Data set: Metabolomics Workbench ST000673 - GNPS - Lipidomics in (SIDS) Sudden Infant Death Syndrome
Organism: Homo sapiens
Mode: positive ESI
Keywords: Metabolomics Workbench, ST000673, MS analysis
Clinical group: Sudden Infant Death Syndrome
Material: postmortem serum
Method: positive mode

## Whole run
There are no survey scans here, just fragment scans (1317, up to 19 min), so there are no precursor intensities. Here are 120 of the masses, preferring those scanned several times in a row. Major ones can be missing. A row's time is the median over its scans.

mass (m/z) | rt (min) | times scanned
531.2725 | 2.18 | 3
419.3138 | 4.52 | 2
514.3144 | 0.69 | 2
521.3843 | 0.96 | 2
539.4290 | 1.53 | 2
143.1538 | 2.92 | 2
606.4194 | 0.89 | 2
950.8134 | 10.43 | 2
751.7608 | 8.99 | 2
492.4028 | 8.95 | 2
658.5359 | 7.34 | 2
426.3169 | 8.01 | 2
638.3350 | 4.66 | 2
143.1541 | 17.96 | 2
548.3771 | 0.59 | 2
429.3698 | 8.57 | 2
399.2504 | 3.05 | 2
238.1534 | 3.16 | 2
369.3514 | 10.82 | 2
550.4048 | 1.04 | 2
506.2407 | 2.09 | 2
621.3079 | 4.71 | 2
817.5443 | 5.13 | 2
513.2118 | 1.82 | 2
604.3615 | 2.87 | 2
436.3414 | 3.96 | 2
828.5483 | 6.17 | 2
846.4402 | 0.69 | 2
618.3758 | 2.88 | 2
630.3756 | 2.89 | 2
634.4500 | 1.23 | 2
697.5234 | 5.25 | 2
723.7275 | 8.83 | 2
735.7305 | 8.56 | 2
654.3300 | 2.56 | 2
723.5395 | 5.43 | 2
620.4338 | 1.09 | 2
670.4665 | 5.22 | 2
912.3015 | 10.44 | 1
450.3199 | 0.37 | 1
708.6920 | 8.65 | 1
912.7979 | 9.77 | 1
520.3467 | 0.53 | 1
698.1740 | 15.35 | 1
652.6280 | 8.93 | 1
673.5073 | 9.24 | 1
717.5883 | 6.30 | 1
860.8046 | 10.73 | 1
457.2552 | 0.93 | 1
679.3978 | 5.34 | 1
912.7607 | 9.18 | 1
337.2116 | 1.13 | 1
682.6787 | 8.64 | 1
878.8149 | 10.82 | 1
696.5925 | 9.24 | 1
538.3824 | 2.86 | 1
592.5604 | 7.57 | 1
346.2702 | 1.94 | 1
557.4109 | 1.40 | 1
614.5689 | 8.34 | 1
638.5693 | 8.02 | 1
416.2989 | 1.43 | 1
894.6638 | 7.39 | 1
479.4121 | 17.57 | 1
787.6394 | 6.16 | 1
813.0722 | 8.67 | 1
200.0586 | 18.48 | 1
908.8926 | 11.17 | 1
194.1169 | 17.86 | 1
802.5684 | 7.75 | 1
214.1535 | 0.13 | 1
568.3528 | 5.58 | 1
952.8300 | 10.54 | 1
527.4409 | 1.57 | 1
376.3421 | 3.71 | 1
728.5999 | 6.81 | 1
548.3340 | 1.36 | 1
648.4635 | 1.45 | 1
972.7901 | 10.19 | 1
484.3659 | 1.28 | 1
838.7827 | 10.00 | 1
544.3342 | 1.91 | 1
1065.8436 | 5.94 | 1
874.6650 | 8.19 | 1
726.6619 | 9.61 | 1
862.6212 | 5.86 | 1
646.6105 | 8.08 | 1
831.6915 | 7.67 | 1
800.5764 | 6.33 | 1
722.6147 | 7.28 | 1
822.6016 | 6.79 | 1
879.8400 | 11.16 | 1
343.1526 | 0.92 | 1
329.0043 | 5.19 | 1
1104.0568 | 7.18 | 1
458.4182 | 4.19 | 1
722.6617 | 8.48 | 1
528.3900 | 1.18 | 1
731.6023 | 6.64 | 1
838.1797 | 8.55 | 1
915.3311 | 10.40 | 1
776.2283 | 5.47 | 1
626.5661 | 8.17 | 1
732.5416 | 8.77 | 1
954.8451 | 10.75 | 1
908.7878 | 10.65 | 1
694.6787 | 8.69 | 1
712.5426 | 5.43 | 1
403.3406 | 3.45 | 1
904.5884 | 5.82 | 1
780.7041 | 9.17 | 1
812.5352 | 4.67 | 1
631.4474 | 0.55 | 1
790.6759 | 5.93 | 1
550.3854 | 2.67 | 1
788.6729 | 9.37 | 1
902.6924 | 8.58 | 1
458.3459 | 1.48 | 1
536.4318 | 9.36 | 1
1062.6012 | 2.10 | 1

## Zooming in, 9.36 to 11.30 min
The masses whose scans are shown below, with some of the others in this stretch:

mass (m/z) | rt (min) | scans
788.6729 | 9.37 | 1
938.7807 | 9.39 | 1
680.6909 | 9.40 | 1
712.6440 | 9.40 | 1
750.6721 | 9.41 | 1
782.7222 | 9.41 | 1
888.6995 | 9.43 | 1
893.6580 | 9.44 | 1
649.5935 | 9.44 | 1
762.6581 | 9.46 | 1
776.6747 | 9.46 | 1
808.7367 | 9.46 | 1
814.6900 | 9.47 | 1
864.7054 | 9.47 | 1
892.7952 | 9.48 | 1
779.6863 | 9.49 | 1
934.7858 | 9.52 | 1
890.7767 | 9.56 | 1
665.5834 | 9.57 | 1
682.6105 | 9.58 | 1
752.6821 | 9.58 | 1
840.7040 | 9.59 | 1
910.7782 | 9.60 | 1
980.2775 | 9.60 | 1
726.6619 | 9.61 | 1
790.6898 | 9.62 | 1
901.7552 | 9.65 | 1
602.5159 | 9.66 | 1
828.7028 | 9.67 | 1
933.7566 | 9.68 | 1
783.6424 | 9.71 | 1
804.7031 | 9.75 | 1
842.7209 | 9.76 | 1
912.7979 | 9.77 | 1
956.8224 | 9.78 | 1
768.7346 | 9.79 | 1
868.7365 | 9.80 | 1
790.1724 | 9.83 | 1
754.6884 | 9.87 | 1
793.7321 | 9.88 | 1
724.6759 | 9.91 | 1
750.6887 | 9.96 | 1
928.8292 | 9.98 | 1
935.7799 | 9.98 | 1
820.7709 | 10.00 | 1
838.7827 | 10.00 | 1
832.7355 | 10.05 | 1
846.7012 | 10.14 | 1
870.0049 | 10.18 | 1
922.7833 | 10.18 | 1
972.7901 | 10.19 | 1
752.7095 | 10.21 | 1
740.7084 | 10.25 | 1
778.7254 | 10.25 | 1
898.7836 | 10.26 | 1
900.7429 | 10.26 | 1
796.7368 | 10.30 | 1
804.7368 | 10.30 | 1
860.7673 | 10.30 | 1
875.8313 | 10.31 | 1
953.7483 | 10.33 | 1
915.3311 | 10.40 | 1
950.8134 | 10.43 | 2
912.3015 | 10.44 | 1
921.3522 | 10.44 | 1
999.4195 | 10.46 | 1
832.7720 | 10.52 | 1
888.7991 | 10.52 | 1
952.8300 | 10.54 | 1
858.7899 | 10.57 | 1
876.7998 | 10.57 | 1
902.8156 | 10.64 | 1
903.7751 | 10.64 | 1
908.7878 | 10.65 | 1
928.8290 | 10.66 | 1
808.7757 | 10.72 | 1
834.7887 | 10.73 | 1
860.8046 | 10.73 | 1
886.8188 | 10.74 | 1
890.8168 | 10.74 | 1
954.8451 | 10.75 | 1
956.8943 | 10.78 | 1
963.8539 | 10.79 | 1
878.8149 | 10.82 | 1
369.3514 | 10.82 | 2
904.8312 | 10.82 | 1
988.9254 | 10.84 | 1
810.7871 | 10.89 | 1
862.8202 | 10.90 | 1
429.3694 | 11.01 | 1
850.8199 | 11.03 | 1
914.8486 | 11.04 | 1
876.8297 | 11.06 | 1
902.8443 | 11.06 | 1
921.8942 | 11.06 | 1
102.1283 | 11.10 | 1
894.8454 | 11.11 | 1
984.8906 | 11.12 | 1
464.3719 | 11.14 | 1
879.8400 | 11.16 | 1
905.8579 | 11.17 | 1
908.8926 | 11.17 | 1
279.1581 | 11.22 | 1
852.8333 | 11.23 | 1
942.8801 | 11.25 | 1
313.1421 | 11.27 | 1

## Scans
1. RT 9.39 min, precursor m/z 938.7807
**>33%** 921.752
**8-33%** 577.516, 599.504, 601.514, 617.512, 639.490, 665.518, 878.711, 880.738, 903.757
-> Tentative composition C59H104NO7+.
Peaks:
577.516 = C37H69O4+
599.504 = C39H67O4+
601.514 = C39H69O4+
617.512 = C39H69O5+
665.518 = C43H69O5+
880.738 = C56H98NO6+ loss of C3H6O
921.752 = C59H101O7+ loss of NH3

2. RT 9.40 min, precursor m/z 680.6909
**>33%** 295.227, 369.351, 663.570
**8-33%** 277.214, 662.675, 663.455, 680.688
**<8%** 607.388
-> Likely formula C44H89NO3 ([M+H]+, ion C44H90NO3+).

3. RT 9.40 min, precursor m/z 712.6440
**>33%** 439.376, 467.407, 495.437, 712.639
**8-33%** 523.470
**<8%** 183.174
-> Lipid: TG 40:0 (C43H82O6, [M+NH4]+). Only the total of carbons and double bonds is known.
Peaks:
183.174 = C12H23O+
439.376 = C27H51O4+
467.407 = C29H55O4+
495.437 = C31H59O4+
523.470 = C33H63O4+
712.639 = C43H86NO6+ (precursor)

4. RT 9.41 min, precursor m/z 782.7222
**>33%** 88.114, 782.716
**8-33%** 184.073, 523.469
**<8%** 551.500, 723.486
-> The ion is C48H96NO6+.

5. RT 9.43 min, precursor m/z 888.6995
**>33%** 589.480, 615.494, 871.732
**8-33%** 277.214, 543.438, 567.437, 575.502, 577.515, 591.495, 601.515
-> The ion is C57H94NO6+. Class: Glycerolipids.
Peaks:
277.214 = C18H29O2+
543.438 = C35H59O4+
567.437 = C37H59O4+
575.502 = C37H67O4+
577.515 = C37H69O4+
589.480 = C37H65O5+
591.495 = C37H67O5+
601.515 = C39H69O4+
615.494 = C39H67O5+

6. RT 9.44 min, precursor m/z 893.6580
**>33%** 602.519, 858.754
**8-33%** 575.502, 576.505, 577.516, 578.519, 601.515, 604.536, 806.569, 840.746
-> The ion is C57H90NaO6+. Another ion of the same compound would help confirm this.

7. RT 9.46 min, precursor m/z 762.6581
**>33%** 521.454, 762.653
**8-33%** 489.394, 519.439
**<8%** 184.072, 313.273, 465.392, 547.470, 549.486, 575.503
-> Level 3: TG 44:3 | C47H84O6 | [M+NH4]+. Sum composition; the individual chains are not resolved.
Peaks:
313.273 = C19H37O3+
465.392 = C29H53O4+
489.394 = C31H53O4+
519.439 = C33H59O4+
521.454 = C33H61O4+
547.470 = C35H63O4+
549.486 = C35H65O4+
575.503 = C37H67O4+
762.653 = C47H88NO6+ (precursor)

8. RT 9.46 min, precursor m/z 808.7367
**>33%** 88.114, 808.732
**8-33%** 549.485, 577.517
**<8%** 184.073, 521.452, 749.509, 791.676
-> The ion is C50H98NO6+. Class: Glycerolipids.
Peaks:
521.452 = C33H61O4+
549.485 = C35H65O4+
577.517 = C37H69O4+
808.732 = C50H98NO6+ (precursor)

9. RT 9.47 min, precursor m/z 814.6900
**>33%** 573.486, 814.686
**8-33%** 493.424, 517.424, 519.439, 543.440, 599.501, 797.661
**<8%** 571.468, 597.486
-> triacylglycerol; TG 48:5; C51H88O6; [M+NH4]+.
Peaks:
493.424 = C31H57O4+
517.424 = C33H57O4+
519.439 = C33H59O4+
543.440 = C35H59O4+
571.468 = C37H63O4+
573.486 = C37H65O4+
597.486 = C39H65O4+
599.501 = C39H67O4+
797.661 = C51H89O6+ loss of NH3
814.686 = C51H92NO6+ (precursor)

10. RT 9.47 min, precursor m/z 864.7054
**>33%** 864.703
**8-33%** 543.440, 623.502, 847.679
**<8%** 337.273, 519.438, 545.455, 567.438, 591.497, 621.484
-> [M+NH4]+ of TG 52:8, C55H90O6 (rule-based lipid annotation).
Peaks:
337.273 = C21H37O3+
519.438 = C33H59O4+
543.440 = C35H59O4+
545.455 = C35H61O4+
567.438 = C37H59O4+
591.497 = C37H67O5+
621.484 = C41H65O4+
623.502 = C41H67O4+
847.679 = C55H91O6+ loss of NH3
864.703 = C55H94NO6+ (precursor)

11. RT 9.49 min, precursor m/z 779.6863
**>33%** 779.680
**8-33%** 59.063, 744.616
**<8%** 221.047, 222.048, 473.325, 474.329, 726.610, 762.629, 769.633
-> Tentative composition C47H91N2O6+. Another ion of the same compound would help confirm this.

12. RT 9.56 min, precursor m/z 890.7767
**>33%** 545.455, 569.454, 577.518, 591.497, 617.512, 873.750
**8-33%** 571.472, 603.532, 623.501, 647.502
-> Tentative composition C55H104NO7+.
Peaks:
545.455 = C35H61O4+
577.518 = C37H69O4+
591.497 = C37H67O5+
603.532 = C39H71O4+
617.512 = C39H69O5+
873.750 = C55H101O7+ loss of NH3

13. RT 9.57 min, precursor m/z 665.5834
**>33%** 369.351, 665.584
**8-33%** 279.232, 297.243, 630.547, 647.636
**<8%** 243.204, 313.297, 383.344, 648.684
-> Probably CE 18:2;O, C45H76O3, as [M+H]+.
Peaks:
279.232 = C18H31O2+
297.243 = C18H33O3+
369.351 = C27H45+
665.584 = C45H77O3+ (precursor)

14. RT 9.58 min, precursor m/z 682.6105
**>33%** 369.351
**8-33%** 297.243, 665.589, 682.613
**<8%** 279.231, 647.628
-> Appears at about the same time as scan 13, and together they fit one molecule, C45H76O3, as [M+H]+ there and [M+NH4]+ here. [M+NH4]+ of CE 18:2;O, C45H76O3.
Peaks:
279.231 = C18H31O2+
297.243 = C18H33O3+
369.351 = C27H45+
665.589 = C45H77O3+ loss of NH3
682.613 = C45H80NO3+ (precursor)

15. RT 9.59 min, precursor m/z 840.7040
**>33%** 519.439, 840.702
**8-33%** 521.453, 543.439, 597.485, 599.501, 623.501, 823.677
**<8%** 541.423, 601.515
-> triacylglycerol; TG 50:6; C53H90O6; [M+NH4]+.
Peaks:
519.439 = C33H59O4+
521.453 = C33H61O4+
541.423 = C35H57O4+
543.439 = C35H59O4+
597.485 = C39H65O4+
599.501 = C39H67O4+
601.515 = C39H69O4+
623.501 = C41H67O4+
823.677 = C53H91O6+ loss of NH3
840.702 = C53H94NO6+ (precursor)

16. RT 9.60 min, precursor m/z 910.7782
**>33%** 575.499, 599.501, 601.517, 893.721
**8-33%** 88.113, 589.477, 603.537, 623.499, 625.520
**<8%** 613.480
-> Tentative composition C58H104NO6+. Class: Glycerolipids.
Peaks:
575.499 = C37H67O4+
599.501 = C39H67O4+
601.517 = C39H69O4+
603.537 = C39H71O4+
613.480 = C39H65O5+
623.499 = C41H67O4+
625.520 = C41H69O4+

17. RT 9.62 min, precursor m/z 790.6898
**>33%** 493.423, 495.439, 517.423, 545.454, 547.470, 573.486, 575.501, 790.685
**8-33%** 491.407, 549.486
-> Level 3: TG 46:3 | C49H88O6 | [M+NH4]+.
Peaks:
491.407 = C31H55O4+
493.423 = C31H57O4+
495.439 = C31H59O4+
517.423 = C33H57O4+
545.454 = C35H61O4+
547.470 = C35H63O4+
549.486 = C35H65O4+
573.486 = C37H65O4+
575.501 = C37H67O4+
790.685 = C49H92NO6+ (precursor)

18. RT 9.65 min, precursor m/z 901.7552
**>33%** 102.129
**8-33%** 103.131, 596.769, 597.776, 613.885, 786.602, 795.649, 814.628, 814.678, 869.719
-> Tentative composition C55H101N2O7+. Another ion of the same compound would help confirm this.

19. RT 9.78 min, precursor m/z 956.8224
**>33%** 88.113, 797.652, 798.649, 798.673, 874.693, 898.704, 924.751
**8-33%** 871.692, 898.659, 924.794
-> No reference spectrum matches. No formula scored well. Mass differences fit CH4O to 924.794. Fragments with one fitting formula: 88.113 C5H14N+.

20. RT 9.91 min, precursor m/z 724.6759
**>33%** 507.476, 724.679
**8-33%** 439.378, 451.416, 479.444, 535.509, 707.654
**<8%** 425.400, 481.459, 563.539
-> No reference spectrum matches. Ranked ion formulas (unconfirmed): C45H90NO5+ 0.74. The first would be C45H86O5 as [M+NH4]+. If C45H90NO5+: assigned ions: 707.654 C45H87O5+, 563.539 C37H71O3+, 535.509 C35H67O3+, 507.476 C33H63O3+, 481.459 C31H61O3+, 479.444 C31H59O3+, 451.416 C29H55O3+, 439.378 C27H51O4+, 425.400 C27H53O3+. Mass differences fit NH3 to 707.654.

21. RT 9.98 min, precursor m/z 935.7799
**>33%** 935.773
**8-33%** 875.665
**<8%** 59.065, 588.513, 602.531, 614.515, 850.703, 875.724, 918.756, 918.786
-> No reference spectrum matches. No formula scored well. Mass differences fit NH3 to 918.756.

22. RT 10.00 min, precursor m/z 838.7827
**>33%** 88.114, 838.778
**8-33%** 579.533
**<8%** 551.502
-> The ion is C52H104NO6+. This scan alone may not settle the call.

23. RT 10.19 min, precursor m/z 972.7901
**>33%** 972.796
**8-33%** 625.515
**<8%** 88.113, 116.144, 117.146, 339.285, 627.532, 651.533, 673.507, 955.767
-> Tentative composition C63H106NO6+.
Peaks:
625.515 = C41H69O4+
627.532 = C41H71O4+
651.533 = C43H71O4+
673.507 = C44H67NO4+•
955.767 = C63H103O6+ loss of NH3
972.796 = C63H106NO6+ (precursor)

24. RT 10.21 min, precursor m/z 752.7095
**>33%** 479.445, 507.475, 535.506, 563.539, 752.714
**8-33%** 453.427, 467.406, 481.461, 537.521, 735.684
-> Likely formula C47H90O5 ([M+NH4]+, ion C47H94NO5+). Class: Glycerolipids.
Peaks:
453.427 = C29H57O3+
467.406 = C29H55O4+
479.445 = C31H59O3+
481.461 = C31H61O3+
507.475 = C33H63O3+
535.506 = C35H67O3+
537.521 = C35H69O3+
563.539 = C37H71O3+
735.684 = C47H91O5+ loss of NH3
752.714 = C47H94NO5+ (precursor)

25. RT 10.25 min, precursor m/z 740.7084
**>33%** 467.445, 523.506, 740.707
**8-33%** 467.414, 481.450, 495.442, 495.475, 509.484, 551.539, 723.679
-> Tentative composition C46H94NO5+.
Peaks:
467.445 = C30H59O3+
495.475 = C32H63O3+
523.506 = C34H67O3+
551.539 = C36H71O3+
740.707 = C46H94NO5+ (precursor)

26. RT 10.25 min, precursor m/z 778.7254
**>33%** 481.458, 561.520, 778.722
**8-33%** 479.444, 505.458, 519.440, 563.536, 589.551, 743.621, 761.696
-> Tentative composition C49H96NO5+.
Peaks:
479.444 = C31H59O3+
481.458 = C31H61O3+
505.458 = C33H61O3+
561.520 = C37H69O3+
563.536 = C37H71O3+
589.551 = C39H73O3+
761.696 = C49H93O5+ loss of NH3
778.722 = C49H96NO5+ (precursor)

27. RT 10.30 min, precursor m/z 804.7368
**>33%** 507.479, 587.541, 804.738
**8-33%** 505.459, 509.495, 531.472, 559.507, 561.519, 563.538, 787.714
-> Tentative composition C51H98NO5+.
Peaks:
505.459 = C33H61O3+
507.479 = C33H63O3+
509.495 = C33H65O3+
559.507 = C37H67O3+
563.538 = C37H71O3+
587.541 = C39H71O3+
787.714 = C51H95O5+ loss of NH3
804.738 = C51H98NO5+ (precursor)

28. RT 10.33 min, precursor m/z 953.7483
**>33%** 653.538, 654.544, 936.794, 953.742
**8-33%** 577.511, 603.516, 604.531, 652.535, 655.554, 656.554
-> The ion is C61H102NaO6+. Another ion of the same compound would help confirm this.

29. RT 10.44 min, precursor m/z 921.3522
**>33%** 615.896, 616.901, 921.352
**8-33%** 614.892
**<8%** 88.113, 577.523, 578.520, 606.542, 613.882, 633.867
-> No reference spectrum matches. No formula scored well. Fragments with one fitting formula: 88.113 C5H14N+.

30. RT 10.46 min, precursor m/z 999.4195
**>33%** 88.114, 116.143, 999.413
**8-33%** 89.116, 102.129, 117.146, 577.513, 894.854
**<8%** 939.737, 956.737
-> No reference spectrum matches. No formula scored well. Fragments with one fitting formula: 116.143 C7H18N+, 102.129 C6H16N+.

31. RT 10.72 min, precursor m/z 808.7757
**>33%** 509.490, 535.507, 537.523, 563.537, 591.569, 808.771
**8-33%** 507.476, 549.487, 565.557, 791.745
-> Level 3: C51H98O5 | [M+NH4]+ | TG O-48:1 or isomer. Compound class: ether triacylglycerol.
Peaks:
509.490 = C33H65O3+
535.507 = C35H67O3+
537.523 = C35H69O3+
563.537 = C37H71O3+
808.771 = C51H102NO5+ (precursor)

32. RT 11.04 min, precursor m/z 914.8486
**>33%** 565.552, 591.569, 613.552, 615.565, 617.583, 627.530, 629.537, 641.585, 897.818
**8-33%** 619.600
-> The ion is C59H112NO5+. Class: Glycerolipids.
Peaks:
565.552 = C37H73O3+
591.569 = C39H75O3+
613.552 = C41H73O3+
617.583 = C41H77O3+
619.600 = C41H79O3+
629.537 = C40H71NO4+•
641.585 = C43H77O3+

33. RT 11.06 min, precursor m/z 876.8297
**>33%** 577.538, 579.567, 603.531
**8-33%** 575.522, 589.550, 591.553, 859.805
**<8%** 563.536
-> Tentative composition C56H110NO5+. This scan alone may not settle the call.
Peaks:
563.536 = C37H71O3+
579.567 = C38H75O3+
589.550 = C39H73O3+
859.805 = C56H107O5+ loss of NH3

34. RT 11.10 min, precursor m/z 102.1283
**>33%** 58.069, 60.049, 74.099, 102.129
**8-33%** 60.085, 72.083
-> Tentative composition C6H16N+. Much of the strong signal is not assigned to this ion.

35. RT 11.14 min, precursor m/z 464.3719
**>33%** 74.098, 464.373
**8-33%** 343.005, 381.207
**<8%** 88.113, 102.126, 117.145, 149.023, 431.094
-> Tentative composition C28H50NO4+. This scan alone may not settle the call. Much of the strong signal is not assigned to this ion.

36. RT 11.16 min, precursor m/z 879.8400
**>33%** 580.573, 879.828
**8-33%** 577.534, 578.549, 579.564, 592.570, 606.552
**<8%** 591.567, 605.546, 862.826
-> Tentative composition C55H111N2O5+. Another ion of the same compound would help confirm this.

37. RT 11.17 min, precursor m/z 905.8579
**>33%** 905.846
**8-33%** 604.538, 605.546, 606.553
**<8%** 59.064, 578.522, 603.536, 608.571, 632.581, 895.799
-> Tentative composition C57H113N2O5+. Another ion of the same compound would help confirm this.

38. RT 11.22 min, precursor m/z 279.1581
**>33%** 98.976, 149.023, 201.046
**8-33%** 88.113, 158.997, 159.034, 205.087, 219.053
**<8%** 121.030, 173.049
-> Reads as calcium adduct ion (CaC10H27N2O4+).

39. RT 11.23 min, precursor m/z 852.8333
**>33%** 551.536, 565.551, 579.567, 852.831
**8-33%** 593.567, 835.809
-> Likely formula C54H106O5 ([M+NH4]+, ion C54H110NO5+).
Peaks:
551.536 = C36H71O3+
565.551 = C37H73O3+
579.567 = C38H75O3+
835.809 = C54H107O5+ loss of NH3
852.831 = C54H110NO5+ (precursor)

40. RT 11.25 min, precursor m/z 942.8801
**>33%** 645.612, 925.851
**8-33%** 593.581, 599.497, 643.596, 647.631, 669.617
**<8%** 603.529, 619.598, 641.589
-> Tentative composition C61H116NO5+. Another ion of the same compound would help confirm this.

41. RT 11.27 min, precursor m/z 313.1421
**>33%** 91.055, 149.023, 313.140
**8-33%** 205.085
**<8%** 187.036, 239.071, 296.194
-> [M+H]+ of C19H20O4; probably Benzyl butyl phthalate, CCCCOC(=O)c1ccccc1C(=O)OCc1ccccc1 or a near isomer. Class: Benzene and substituted derivatives.
Peaks:
91.055 = C7H7+
149.023 = C8H5O3+
205.085 = C12H13O3+
313.140 = C19H21O4+ (precursor)
Chance of each structure for C19H20O4 [M+H]+:
Benzyl butyl phthalate, CCCCOC(=O)c1ccccc1C(=O)OCc1ccccc1 (0.45)
something else (0.55)

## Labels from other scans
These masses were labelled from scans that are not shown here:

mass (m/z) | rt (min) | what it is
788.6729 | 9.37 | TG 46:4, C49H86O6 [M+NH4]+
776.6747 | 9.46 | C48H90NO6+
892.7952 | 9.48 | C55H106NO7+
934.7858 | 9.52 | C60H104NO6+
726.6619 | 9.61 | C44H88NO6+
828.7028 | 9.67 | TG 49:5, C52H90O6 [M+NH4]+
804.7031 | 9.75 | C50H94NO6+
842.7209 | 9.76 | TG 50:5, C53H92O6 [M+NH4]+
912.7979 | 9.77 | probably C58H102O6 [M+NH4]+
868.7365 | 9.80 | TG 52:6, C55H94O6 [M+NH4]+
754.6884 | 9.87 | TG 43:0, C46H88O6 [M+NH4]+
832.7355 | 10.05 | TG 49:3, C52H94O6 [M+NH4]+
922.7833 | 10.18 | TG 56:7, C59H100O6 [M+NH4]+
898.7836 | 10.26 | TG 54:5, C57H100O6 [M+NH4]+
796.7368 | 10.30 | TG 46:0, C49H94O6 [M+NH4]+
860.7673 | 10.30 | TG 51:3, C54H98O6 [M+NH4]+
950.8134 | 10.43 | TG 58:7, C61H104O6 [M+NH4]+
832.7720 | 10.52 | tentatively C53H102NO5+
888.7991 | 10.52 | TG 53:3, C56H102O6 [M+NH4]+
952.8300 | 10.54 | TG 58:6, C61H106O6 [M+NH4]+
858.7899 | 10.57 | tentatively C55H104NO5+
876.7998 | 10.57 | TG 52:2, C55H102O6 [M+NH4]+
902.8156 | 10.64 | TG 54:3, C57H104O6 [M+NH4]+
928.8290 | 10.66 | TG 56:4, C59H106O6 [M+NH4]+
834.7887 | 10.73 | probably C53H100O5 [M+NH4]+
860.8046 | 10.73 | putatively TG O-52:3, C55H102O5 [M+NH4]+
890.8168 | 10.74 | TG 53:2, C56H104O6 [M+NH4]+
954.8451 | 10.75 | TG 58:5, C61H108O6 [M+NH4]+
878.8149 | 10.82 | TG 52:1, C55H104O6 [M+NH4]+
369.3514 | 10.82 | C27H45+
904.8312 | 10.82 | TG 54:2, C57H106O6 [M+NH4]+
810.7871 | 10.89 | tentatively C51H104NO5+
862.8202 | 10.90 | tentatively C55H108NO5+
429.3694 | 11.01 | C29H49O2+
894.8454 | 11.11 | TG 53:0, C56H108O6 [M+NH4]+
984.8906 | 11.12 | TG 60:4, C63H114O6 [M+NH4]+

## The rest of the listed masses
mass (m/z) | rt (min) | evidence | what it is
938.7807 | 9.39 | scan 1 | tentatively C59H104NO7+
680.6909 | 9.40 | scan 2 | probably C44H89NO3 [M+H]+
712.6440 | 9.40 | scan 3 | TG 40:0, C43H82O6 [M+NH4]+
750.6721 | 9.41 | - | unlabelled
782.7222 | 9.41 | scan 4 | probably C48H96NO6+
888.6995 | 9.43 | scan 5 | C57H94NO6+
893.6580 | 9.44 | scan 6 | probably C57H90NaO6+
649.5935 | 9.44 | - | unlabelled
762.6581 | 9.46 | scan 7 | TG 44:3, C47H84O6 [M+NH4]+
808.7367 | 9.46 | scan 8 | C50H98NO6+
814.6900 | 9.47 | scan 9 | TG 48:5, C51H88O6 [M+NH4]+
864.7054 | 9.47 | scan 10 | TG 52:8, C55H90O6 [M+NH4]+
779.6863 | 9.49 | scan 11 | tentatively C47H91N2O6+
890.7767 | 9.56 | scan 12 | tentatively C55H104NO7+
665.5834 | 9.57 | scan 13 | likely CE 18:2;O, C45H76O3 [M+H]+
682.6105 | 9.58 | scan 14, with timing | probably [M+NH4]+ of the molecule that gives 665.5834 (likely CE 18:2;O)
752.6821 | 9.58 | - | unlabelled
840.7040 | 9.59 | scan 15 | TG 50:6, C53H90O6 [M+NH4]+
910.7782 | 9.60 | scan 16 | tentatively C58H104NO6+
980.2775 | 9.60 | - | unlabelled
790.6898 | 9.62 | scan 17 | TG 46:3, C49H88O6 [M+NH4]+
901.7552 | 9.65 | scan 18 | tentatively C55H101N2O7+
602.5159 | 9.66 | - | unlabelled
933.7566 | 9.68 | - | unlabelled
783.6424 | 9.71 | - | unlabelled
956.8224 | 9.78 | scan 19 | unlabelled
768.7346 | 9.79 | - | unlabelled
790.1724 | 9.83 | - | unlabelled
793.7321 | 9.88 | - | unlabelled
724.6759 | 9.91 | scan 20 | unlabelled
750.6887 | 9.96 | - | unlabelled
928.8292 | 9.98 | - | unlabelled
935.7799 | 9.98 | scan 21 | unlabelled
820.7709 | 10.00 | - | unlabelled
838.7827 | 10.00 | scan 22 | probably C52H104NO6+
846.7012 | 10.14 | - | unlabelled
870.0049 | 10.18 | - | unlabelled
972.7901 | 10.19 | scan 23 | tentatively C63H106NO6+
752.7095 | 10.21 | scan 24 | probably C47H90O5 [M+NH4]+
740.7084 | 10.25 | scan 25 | tentatively C46H94NO5+
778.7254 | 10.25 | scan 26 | tentatively C49H96NO5+
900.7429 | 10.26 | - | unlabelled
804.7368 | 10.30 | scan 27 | tentatively C51H98NO5+
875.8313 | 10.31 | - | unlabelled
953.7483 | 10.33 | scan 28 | probably C61H102NaO6+
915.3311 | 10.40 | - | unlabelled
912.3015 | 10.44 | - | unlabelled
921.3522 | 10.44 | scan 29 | unlabelled
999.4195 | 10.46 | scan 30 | unlabelled
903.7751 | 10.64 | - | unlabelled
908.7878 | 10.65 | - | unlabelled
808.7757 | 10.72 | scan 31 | tentatively TG O-48:1 or an isomer, C51H98O5 [M+NH4]+
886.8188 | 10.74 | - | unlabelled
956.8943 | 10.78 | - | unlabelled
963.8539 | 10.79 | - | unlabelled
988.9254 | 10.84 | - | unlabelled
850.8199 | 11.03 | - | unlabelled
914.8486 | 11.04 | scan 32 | C59H112NO5+
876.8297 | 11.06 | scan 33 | tentatively C56H110NO5+
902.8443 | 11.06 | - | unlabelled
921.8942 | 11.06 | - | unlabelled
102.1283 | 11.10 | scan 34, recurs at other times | tentatively C6H16N+ (the spectrum may be mixed) (perhaps background, or a peak's tail)
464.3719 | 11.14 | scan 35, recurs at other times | tentatively C28H50NO4+ (the spectrum may be mixed) (perhaps background, or a peak's tail)
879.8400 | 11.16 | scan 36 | tentatively C55H111N2O5+
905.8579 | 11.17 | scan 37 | tentatively C57H113N2O5+
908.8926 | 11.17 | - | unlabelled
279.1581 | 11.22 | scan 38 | probably a calcium adduct ion
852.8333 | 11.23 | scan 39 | probably C54H106O5 [M+NH4]+
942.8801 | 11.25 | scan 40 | tentatively C61H116NO5+
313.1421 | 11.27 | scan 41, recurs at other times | likely Benzyl butyl phthalate or an isomer, C19H20O4 [M+H]+, usually a lab contaminant (perhaps background, or a peak's tail)

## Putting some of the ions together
- At 9.57 min, 2 masses probably come from one molecule, likely CE 18:2;O (C45H76O3): 665.5834 [M+H]+ and 682.6105 [M+NH4]+.